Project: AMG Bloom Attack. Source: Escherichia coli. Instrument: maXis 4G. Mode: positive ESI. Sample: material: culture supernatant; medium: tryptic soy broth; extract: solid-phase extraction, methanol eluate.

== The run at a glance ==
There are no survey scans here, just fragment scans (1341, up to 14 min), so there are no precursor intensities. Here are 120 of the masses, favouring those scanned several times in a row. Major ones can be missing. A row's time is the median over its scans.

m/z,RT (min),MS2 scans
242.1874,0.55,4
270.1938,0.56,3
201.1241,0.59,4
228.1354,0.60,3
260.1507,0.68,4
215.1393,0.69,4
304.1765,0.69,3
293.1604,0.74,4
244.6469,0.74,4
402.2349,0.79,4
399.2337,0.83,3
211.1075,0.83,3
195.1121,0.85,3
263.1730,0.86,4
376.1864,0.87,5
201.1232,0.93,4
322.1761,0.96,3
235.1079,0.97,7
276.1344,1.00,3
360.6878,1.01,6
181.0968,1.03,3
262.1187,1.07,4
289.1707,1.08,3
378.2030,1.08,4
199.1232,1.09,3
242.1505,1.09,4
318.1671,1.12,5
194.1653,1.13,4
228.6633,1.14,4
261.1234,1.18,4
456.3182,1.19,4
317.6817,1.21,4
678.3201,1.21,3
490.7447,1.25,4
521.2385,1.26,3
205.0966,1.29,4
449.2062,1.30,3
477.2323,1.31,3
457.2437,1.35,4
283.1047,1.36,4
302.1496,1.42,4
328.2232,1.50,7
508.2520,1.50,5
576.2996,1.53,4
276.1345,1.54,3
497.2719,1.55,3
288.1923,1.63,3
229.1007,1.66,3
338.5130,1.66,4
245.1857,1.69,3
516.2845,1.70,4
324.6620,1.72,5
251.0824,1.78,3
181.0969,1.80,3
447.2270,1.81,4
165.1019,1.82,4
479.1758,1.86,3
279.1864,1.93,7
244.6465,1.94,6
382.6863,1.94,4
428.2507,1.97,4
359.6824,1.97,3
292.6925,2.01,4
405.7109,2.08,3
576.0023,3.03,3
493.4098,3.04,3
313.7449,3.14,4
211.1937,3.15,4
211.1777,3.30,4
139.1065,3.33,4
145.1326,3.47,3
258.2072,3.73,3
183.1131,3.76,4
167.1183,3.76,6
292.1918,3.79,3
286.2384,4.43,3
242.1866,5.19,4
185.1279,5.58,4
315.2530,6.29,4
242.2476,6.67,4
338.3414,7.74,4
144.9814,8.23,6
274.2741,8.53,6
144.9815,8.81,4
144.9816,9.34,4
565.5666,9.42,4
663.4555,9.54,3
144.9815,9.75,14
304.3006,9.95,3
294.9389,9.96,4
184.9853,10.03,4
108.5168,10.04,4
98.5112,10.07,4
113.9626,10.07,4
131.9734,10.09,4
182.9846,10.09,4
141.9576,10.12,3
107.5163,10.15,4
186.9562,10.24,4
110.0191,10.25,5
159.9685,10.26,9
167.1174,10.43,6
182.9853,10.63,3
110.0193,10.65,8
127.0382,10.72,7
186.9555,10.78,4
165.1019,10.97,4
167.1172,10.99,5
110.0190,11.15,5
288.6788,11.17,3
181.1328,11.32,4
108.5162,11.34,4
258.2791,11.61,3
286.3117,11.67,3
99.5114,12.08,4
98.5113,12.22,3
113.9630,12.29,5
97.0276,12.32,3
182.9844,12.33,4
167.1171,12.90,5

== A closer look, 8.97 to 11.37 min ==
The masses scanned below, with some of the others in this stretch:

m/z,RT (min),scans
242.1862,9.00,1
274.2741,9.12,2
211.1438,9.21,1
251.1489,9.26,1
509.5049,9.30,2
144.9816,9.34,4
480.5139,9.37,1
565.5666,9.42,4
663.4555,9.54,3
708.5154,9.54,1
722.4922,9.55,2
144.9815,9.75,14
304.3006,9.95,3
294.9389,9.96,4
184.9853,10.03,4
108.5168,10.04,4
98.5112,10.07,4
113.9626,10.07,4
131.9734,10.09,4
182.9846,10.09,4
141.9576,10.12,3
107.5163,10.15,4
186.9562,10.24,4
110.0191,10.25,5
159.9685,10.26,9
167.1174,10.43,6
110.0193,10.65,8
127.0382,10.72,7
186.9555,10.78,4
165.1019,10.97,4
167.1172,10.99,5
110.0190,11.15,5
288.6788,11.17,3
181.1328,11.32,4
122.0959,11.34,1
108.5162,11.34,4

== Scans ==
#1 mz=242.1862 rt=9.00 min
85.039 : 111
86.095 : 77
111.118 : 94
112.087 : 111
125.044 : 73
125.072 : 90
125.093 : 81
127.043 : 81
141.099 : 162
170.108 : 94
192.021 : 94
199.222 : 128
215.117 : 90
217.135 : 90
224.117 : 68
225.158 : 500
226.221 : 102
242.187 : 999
Tentative composition C12H24N3O2+. A better scan would help confirm this.

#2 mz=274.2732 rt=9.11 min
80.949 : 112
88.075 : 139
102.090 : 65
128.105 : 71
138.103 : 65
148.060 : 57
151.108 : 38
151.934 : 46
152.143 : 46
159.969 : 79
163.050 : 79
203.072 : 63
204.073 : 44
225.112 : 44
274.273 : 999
Tentative composition C16H36NO2+. A better scan would help confirm this.

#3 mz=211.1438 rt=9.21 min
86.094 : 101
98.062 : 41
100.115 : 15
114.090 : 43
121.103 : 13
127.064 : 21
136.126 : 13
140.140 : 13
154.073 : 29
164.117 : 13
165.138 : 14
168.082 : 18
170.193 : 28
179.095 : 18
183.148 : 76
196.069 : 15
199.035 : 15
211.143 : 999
The ion is C11H19N2O2+. Class: Carboxylic acids and derivatives.
Peak formulas, by exact mass: 211.143 = C11H19N2O2+ precursor | 183.148 = C10H19N2O+ loss of CO | 165.138 = C10H17N2+ loss of CH2O2 | 114.090 = C6H12NO+ loss of C5H7NO | 98.062 = C5H8NO+ loss of C6H11NO

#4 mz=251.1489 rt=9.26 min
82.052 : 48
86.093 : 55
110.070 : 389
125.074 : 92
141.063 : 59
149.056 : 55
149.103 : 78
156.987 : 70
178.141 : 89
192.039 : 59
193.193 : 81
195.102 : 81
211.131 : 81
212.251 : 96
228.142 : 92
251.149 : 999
Tentative composition C12H19N4O2+. A better scan would help confirm this.

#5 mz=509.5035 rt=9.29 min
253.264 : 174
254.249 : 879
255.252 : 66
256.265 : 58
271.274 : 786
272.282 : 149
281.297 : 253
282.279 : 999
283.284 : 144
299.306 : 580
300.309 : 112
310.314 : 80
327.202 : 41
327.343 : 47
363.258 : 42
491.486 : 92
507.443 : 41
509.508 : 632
Ion C32H65N2O2+, likely [M+H]+ of C32H64N2O2; structure open. Class: Fatty Acyls.
Possible structures for C32H64N2O2 [M+H]+ (probability): N-[2-(tetradecanoylamino)ethyl]hexadecanamide, CCCCCCCCCCCCCCCC(=O)NCCNC(=O)CCCCCCCCCCCCC 0.50 | other 0.50
Peak formulas, by exact mass: 509.508 = C32H65N2O2+ precursor | 299.306 = C18H39N2O+ | 282.279 = C18H36NO+ | 281.297 = C18H37N2+ | 271.274 = C16H35N2O+ | 256.265 = C16H34NO+ | 254.249 = C16H32NO+ | 253.264 = C16H33N2+

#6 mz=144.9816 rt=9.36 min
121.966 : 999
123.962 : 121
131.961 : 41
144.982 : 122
Likely inorganic or metal-containing ion.

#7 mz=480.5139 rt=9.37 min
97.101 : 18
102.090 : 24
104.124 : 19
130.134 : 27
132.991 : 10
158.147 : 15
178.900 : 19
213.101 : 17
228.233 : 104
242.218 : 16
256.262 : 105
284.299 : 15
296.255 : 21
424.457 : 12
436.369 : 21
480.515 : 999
Tentative composition C32H66NO+.
Peak formulas, by exact mass: 480.515 = C32H66NO+ precursor | 256.262 = C16H34NO+ | 228.233 = C14H30NO+ | 102.090 = C5H12NO+ | 97.101 = C7H13+

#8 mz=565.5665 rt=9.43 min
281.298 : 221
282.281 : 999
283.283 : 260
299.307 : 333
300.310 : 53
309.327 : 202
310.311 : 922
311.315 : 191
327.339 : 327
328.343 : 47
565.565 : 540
[M+H]+ of C36H72N2O2; probably N-[2-(hexadecanoylamino)ethyl]octadecanamide, CCCCCCCCCCCCCCCCCC(=O)NCCNC(=O)CCCCCCCCCCCCCCC or a near isomer. Class: Fatty Acyls.
Peak formulas, by exact mass: 565.565 = C36H73N2O2+ precursor | 327.339 = C20H43N2O+ | 310.311 = C20H40NO+ | 309.327 = C20H41N2+ | 299.307 = C18H39N2O+ | 282.281 = C18H36NO+ | 281.298 = C18H37N2+

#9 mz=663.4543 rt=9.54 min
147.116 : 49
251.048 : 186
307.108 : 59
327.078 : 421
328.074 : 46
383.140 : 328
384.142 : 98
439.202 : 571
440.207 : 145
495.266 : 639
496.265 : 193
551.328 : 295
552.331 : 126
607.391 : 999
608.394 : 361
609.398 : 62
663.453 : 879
C42H63O4P, seen as [M+H]+. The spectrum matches Tris(2,4-di-tert-butylphenyl)phosphate, CC(C)(C)c1ccc(OP(=O)(Oc2ccc(C(C)(C)C)cc2C(C)(C)C)Oc2ccc(C(C)(C)C)cc2C(C)(C)C)c(C(C)(C)C)c1 (MSI level 2). Class: Organic acids and derivatives > Organic phosphoric acids and derivatives.
Peak formulas, by exact mass: 607.391 = C38H56O4P+ loss of C4H8 | 551.328 = C34H48O4P+ loss of C8H16 | 495.266 = C30H40O4P+ loss of C12H24 | 439.202 = C26H32O4P+ | 383.140 = C22H24O4P+

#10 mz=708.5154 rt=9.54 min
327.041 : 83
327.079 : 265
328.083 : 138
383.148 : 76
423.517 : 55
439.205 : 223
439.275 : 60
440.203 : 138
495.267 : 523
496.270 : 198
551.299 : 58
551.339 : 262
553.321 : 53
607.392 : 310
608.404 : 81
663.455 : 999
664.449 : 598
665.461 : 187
Precursor loses C2H7N to 663.455. Ranked ion formulas (unconfirmed): C37H75NO9P+ 0.14. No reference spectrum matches.

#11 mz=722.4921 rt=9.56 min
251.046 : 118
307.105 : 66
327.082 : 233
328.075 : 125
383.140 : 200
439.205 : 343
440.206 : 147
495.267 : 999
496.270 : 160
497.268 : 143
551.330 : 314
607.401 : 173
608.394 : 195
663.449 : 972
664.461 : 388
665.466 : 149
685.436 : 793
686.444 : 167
Tentative composition C44H69NO5P+.
Peak formulas, by exact mass: 663.449 = C42H64O4P+ loss of C2H5NO | 551.330 = C34H48O4P+ loss of C10H21NO | 495.267 = C30H40O4P+ | 439.205 = C26H32O4P+

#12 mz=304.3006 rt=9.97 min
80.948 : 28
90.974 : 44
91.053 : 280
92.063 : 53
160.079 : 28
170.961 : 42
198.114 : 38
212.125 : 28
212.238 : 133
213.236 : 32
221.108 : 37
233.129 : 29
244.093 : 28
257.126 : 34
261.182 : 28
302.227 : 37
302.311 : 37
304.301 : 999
The ion is C21H38N+. Class: Benzene and substituted derivatives.
Peak formulas, by exact mass: 304.301 = C21H38N+ precursor | 212.238 = C14H30N+ loss of C7H8 | 91.053 = C7H7+

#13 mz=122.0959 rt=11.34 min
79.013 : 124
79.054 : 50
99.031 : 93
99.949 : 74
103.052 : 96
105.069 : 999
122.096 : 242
The ion is C8H12N+.
Peak formulas, by exact mass: 122.096 = C8H12N+ precursor | 105.069 = C8H9+ loss of NH3 | 79.054 = C6H7+ loss of C2H5N

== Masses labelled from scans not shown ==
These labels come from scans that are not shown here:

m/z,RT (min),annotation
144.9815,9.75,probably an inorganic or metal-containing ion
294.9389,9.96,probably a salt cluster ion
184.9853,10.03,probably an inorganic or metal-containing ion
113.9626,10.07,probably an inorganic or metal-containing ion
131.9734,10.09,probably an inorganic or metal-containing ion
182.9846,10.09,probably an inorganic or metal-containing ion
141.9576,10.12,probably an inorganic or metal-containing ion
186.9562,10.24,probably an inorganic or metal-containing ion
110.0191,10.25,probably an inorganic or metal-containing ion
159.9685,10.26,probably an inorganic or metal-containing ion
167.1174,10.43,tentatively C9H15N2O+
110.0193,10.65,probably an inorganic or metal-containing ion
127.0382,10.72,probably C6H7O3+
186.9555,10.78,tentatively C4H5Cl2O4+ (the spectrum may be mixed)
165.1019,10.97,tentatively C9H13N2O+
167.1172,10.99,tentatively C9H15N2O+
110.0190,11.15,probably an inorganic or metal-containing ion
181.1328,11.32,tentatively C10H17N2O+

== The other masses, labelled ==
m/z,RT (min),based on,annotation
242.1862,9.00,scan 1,tentatively C12H24N3O2+
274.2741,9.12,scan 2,tentatively C16H36NO2+
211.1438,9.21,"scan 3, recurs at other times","C11H19N2O2+ (perhaps background, or a peak's tail)"
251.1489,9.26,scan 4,tentatively C12H19N4O2+
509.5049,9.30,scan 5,probably C32H64N2O2 [M+H]+
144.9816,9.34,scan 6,probably an inorganic or metal-containing ion
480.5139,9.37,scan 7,tentatively C32H66NO+
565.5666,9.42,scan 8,"likely N-[2-(hexadecanoylamino)ethyl]octadecanamide or an isomer, C36H72N2O2 [M+H]+, usually a lab contaminant"
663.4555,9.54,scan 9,"putatively Tris(2,4-di-tert-butylphenyl)phosphate, C42H63O4P [M+H]+, usually a lab contaminant"
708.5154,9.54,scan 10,unlabelled
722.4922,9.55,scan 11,tentatively C44H69NO5P+
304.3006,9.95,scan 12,C21H38N+
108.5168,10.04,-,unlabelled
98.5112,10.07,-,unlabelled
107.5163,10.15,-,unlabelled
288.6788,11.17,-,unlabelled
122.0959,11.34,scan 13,C8H12N+
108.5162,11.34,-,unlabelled